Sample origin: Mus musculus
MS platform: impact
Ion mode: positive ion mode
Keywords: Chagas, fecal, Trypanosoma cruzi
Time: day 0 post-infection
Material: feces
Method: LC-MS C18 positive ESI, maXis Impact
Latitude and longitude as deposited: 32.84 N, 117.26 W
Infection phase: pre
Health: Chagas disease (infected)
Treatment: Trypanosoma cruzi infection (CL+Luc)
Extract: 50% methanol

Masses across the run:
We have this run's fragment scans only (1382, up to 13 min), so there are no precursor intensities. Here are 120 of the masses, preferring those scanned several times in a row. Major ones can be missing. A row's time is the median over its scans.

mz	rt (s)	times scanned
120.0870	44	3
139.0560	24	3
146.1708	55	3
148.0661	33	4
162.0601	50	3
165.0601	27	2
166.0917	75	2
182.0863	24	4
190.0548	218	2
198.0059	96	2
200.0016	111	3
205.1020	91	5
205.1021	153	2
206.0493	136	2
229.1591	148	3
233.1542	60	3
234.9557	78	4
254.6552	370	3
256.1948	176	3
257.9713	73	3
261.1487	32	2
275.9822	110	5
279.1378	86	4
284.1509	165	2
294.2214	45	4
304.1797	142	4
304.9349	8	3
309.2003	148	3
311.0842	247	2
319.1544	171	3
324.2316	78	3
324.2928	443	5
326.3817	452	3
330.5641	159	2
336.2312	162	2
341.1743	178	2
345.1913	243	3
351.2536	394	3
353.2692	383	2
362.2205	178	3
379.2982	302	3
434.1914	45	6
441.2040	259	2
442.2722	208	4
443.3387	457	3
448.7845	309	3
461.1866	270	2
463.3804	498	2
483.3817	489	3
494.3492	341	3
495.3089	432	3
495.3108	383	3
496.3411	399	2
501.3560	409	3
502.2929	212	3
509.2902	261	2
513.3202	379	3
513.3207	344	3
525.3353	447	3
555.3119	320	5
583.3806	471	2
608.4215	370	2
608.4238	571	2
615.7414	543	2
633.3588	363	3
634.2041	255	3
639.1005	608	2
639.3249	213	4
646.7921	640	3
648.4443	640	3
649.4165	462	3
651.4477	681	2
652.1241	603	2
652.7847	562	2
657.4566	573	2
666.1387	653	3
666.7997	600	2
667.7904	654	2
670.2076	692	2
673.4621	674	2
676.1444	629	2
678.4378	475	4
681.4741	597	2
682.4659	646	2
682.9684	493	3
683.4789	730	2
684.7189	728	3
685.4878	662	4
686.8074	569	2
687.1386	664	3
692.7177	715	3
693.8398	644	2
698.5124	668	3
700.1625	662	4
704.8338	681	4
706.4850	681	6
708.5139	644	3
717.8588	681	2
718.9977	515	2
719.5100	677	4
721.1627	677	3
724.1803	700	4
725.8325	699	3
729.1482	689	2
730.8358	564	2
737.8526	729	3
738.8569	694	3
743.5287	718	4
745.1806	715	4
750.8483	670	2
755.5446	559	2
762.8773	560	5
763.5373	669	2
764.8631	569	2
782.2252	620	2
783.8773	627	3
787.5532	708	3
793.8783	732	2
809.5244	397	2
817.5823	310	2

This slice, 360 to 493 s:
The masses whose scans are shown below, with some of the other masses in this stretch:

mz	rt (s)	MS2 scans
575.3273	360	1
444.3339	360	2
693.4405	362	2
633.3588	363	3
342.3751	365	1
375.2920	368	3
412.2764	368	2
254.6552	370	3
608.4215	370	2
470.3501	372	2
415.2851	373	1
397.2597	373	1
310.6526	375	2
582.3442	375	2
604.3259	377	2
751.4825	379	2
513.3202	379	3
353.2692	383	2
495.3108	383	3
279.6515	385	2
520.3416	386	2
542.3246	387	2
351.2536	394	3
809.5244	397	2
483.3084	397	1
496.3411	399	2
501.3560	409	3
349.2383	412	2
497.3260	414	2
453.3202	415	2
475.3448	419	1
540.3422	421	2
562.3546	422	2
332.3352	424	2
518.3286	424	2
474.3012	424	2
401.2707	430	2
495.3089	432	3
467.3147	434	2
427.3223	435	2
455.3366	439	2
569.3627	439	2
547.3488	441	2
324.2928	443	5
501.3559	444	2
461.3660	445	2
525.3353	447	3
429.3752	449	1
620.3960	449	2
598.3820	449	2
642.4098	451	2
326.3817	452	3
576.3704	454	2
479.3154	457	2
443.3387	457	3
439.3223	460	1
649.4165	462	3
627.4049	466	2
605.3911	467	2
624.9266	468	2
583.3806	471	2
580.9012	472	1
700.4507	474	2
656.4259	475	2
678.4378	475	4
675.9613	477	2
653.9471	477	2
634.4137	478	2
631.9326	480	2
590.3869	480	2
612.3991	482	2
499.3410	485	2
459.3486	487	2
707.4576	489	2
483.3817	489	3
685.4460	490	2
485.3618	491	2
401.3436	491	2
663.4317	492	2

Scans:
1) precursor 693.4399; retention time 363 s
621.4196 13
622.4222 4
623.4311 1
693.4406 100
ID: C33H66NaO13+; most likely C33H66O13 as [M+Na]+. No structure assigned. Another ion of the same compound would help confirm this. (p = 0.85)

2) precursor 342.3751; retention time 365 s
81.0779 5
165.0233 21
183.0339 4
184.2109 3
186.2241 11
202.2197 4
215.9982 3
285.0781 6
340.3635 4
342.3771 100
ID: Ion formula C22H48NO+; adduct and structure open. This scan alone may not settle the call.

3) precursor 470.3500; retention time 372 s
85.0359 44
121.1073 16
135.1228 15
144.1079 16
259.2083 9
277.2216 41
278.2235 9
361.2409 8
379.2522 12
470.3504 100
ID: No confident match or formula.

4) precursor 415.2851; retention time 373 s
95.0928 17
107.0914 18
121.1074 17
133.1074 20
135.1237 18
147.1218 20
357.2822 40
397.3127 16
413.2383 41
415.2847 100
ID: Ion formula C24H40NaO4+; adduct and structure open. This scan alone may not settle the call. Much of the strong signal is not assigned to this ion.

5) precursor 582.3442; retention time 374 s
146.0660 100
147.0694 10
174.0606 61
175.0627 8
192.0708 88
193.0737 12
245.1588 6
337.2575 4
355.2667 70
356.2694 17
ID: Ion formula C34H48NO7+; adduct and structure open. This scan alone may not settle the call.

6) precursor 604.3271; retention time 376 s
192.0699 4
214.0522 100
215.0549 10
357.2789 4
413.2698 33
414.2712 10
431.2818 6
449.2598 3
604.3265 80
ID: Tentative composition C34H47NNaO7+. (p = 0.64).
Ranked candidates for C34H47NO7 [M+Na]+:
CC(CCC(=O)O)C1CCC2C3C(O)CC4CC(OC(=O)CC5C(=O)Nc6ccccc65)CCC4(C)C3CC(O)C12C (in silico): 0.23
something else: 0.77
Peaks:
214.0522 C12H8NO3+
604.3265 C34H47NNaO7+ precursor

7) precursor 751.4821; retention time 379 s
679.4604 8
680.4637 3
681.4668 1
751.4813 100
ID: Tentative composition C36H72NaO14+. Another ion of the same compound would help confirm this. (p = 0.78)

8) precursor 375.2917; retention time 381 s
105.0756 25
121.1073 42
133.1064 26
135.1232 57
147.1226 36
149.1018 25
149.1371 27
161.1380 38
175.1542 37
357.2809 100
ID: Ion formula C24H39O3+; adduct and structure open. Much of the strong signal is not assigned to this ion.

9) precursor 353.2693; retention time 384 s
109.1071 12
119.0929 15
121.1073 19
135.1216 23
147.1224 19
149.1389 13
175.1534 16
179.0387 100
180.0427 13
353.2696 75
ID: Tentative composition C21H37O4+. This scan alone may not settle the call. Much of the strong signal is not assigned to this ion.

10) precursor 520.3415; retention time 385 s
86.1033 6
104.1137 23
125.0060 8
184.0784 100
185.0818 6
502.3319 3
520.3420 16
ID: C26H51NO7P+; most likely C26H50NO7P as [M+H]+. No structure assigned. (p = 0.92).
Peaks:
184.0784 C12H10NO+
520.3420 C26H51NO7P+ precursor

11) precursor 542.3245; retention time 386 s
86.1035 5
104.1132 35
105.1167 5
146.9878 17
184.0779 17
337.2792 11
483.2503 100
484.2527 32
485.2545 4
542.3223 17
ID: Appears at about the same time as scan 10, and the two masses fit one molecule, C26H50NO7P, as [M+H]+ there and [M+Na]+ here. That would make the ion C26H50NNaO7P+.
Peaks:
184.0779 C12H10NO+
483.2503 C23H41NaO7P+ (C3H9N lost)
542.3223 C26H50NNaO7P+ precursor

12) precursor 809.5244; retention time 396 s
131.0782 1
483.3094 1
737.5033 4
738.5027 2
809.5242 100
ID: Tentative composition C39H78NaO15+. Another ion of the same compound would help confirm this. (p = 0.74)

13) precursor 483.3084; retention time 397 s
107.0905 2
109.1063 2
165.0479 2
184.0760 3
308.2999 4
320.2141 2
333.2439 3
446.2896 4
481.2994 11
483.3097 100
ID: Not annotated.

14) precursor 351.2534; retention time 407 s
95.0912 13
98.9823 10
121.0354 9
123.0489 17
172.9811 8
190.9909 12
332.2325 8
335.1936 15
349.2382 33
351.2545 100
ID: Tentative composition C19H36NaO4+. Another ion of the same compound would help confirm this.

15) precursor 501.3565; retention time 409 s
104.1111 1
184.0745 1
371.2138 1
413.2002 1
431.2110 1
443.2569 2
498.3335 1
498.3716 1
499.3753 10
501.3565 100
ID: Tentative composition C29H50NaO5+. Another ion of the same compound would help confirm this.

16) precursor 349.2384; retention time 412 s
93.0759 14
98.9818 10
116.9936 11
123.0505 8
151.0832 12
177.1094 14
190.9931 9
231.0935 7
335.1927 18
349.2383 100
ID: Tentative composition C21H33O4+. This scan alone may not settle the call.

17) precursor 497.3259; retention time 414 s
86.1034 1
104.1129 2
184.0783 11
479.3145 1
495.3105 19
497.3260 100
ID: Tentative composition C29H46NaO5+. This scan alone may not settle the call.

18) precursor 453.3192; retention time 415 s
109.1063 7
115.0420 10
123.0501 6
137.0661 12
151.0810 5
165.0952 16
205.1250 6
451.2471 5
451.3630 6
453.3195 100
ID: Tentative composition C24H46NaO6+. This scan alone may not settle the call.

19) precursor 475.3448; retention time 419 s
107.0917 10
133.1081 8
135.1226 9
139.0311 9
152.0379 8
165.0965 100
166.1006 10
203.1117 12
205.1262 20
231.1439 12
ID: C29H47O5+; most likely C29H46O5 as [M+H]+. No structure assigned. Much of the strong signal is not assigned to this ion.

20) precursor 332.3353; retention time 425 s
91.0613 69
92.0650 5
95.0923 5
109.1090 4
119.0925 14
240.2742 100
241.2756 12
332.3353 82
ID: Ion formula C23H42N+; adduct and structure open. This scan alone may not settle the call. Much of the strong signal is not assigned to this ion.

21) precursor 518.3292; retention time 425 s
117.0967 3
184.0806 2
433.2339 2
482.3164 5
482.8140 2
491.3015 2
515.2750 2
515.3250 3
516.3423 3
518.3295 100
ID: Tentative composition C26H49NO7P+. This scan alone may not settle the call.

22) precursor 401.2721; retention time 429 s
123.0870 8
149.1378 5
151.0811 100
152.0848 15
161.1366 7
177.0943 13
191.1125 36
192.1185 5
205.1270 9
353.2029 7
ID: Tentative composition C23H38NaO4+. Another ion of the same compound would help confirm this. Much of the strong signal is not assigned to this ion.

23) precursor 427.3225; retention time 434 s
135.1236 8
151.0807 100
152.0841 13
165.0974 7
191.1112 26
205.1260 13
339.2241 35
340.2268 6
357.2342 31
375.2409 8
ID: C28H43O3+; most likely C28H42O3 as [M+H]+. No structure assigned. Much of the strong signal is not assigned to this ion.

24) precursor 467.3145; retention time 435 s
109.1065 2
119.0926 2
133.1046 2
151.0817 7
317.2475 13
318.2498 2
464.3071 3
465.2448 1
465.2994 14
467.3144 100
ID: Tentative composition C28H44NaO4+. This scan alone may not settle the call.

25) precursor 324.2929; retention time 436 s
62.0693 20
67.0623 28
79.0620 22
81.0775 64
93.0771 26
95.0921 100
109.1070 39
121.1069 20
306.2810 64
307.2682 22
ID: Tentative composition C20H38NO2+. This scan alone may not settle the call. Much of the strong signal is not assigned to this ion.

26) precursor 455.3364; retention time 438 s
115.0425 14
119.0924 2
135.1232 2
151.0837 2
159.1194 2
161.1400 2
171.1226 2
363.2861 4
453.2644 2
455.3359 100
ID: Tentative composition C24H48NaO6+. This scan alone may not settle the call.

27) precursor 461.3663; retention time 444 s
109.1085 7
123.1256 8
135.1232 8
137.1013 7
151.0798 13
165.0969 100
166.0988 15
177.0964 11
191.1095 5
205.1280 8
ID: Ion formula C29H49O4+; adduct and structure open. This scan alone may not settle the call. Much of the strong signal is not assigned to this ion.

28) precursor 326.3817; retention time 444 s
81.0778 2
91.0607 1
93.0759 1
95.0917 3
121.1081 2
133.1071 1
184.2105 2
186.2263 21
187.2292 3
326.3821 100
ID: Tentative composition C22H48N+.

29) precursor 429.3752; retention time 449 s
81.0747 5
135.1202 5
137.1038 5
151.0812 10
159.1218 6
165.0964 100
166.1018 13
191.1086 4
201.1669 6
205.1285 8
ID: Tentative composition C29H49O2+. Much of the strong signal is not assigned to this ion.

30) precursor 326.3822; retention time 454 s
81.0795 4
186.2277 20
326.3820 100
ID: Ion formula C22H48N+; adduct and structure open. This scan alone may not settle the call.

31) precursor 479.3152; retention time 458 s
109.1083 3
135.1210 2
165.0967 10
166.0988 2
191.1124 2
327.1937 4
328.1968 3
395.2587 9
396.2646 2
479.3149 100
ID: C29H44NaO4+; most likely C29H44O4 as [M+Na]+. No structure assigned.

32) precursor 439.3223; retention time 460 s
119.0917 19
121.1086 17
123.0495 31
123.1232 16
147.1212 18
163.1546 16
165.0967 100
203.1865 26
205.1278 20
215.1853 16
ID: Not annotated.

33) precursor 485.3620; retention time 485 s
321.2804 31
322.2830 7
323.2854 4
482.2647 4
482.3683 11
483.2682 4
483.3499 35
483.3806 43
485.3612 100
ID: Ion formula C29H50NaO4+; adduct and structure open. Another ion of the same compound would help confirm this.

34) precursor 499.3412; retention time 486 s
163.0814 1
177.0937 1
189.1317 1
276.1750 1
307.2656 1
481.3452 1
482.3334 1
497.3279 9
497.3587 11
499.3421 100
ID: C29H48NaO5+; most likely C29H48O5 as [M+Na]+. No structure assigned.

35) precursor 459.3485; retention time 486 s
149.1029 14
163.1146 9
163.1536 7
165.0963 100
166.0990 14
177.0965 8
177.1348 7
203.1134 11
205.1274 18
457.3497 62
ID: Ion formula C29H47O4+; adduct and structure open. This scan alone may not settle the call. Much of the strong signal is not assigned to this ion.

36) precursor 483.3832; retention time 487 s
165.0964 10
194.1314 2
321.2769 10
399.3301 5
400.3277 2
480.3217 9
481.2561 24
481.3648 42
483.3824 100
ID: Tentative composition C30H52NaO3+. This scan alone may not settle the call.

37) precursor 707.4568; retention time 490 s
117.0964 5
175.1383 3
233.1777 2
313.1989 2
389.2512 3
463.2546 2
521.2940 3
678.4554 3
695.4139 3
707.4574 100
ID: Tentative composition C34H68NaO13+. This scan alone may not settle the call.

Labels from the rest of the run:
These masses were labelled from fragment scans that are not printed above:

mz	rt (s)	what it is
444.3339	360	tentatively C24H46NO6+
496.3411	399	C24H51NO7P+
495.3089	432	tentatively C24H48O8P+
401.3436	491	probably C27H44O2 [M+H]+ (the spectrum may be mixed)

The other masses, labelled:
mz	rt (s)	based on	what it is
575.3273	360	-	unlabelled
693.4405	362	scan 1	probably C33H66O13 [M+Na]+
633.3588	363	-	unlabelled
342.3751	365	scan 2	probably C22H48NO+
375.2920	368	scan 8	probably C24H39O3+ (the spectrum may be mixed)
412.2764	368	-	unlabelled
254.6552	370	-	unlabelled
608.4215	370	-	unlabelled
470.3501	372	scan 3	unlabelled
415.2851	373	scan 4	probably C24H40NaO4+ (the spectrum may be mixed)
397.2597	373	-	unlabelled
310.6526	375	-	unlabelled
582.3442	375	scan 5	probably C34H48NO7+
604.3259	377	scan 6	tentatively C34H47NNaO7+
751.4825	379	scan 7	tentatively C36H72NaO14+
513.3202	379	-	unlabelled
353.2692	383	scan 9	tentatively C21H37O4+ (the spectrum may be mixed)
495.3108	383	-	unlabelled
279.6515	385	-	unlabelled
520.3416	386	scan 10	probably C26H50NO7P [M+H]+
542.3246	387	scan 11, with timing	probably [M+Na]+ of the molecule that gives 520.3416 (C26H50NO7P)
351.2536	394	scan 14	tentatively C19H36NaO4+
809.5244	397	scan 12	tentatively C39H78NaO15+
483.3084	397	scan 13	unlabelled
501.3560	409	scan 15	tentatively C29H50NaO5+
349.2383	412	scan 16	tentatively C21H33O4+
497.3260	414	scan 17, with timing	probably [M+Na]+ of the molecule that gives 475.3448 (C29H46O5)
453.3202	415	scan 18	tentatively C24H46NaO6+
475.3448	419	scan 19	probably C29H46O5 [M+H]+ (the spectrum may be mixed)
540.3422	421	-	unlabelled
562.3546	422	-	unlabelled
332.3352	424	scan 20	probably C23H42N+ (the spectrum may be mixed)
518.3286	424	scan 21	tentatively C26H49NO7P+
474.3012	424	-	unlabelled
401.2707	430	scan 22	tentatively C23H38NaO4+ (the spectrum may be mixed)
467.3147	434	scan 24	tentatively C28H44NaO4+
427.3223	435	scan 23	probably C28H42O3 [M+H]+ (the spectrum may be mixed)
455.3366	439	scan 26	tentatively C24H48NaO6+
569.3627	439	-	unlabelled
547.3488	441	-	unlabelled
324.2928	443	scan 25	tentatively C20H38NO2+ (the spectrum may be mixed)
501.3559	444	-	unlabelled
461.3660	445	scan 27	probably C29H49O4+ (the spectrum may be mixed)
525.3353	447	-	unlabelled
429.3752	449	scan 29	tentatively C29H49O2+ (the spectrum may be mixed)
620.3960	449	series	probably a PEG-type polymer or detergent, in a series with steps of C2H4O
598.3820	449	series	probably a PEG-type polymer or detergent, in a series with steps of C2H4O
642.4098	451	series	probably a PEG-type polymer or detergent, in a series with steps of C2H4O
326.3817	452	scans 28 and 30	tentatively C22H48N+
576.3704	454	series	probably a PEG-type polymer or detergent, in a series with steps of C2H4O
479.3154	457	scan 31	probably C29H44O4 [M+Na]+
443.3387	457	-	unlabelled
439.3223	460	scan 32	unlabelled
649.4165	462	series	probably a PEG-type polymer or detergent, in a series with steps of C2H4O
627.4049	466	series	probably a PEG-type polymer or detergent, in a series with steps of C2H4O
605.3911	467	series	probably a PEG-type polymer or detergent, in a series with steps of C2H4O
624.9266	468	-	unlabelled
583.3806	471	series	probably a PEG-type polymer or detergent, in a series with steps of C2H4O
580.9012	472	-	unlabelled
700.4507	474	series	probably a PEG-type polymer or detergent, in a series with steps of C2H4O
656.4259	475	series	probably a PEG-type polymer or detergent, in a series with steps of C2H4O
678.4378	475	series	probably a PEG-type polymer or detergent, in a series with steps of C2H4O
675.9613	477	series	probably a PEG-type polymer or detergent, in a series with steps of C2H4O
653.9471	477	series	probably a PEG-type polymer or detergent, in a series with steps of C2H4O
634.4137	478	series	probably a PEG-type polymer or detergent, in a series with steps of C2H4O
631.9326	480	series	probably a PEG-type polymer or detergent, in a series with steps of C2H4O
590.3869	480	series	probably a PEG-type polymer or detergent, in a series with steps of C2H4O
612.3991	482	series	probably a PEG-type polymer or detergent, in a series with steps of C2H4O
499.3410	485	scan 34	probably C29H48O5 [M+Na]+
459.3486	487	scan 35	probably C29H47O4+ (the spectrum may be mixed)
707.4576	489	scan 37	tentatively C34H68NaO13+
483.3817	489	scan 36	tentatively C30H52NaO3+
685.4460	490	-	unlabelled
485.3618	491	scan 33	probably C29H50NaO4+
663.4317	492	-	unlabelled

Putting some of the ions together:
- At 386 s, 2 masses probably come from one molecule, C26H50NO7P: 520.3416 [M+H]+ and 542.3246 [M+Na]+.
- At 419 s, 2 masses probably come from one molecule, C29H46O5: 475.3448 [M+H]+ and 497.3260 [M+Na]+.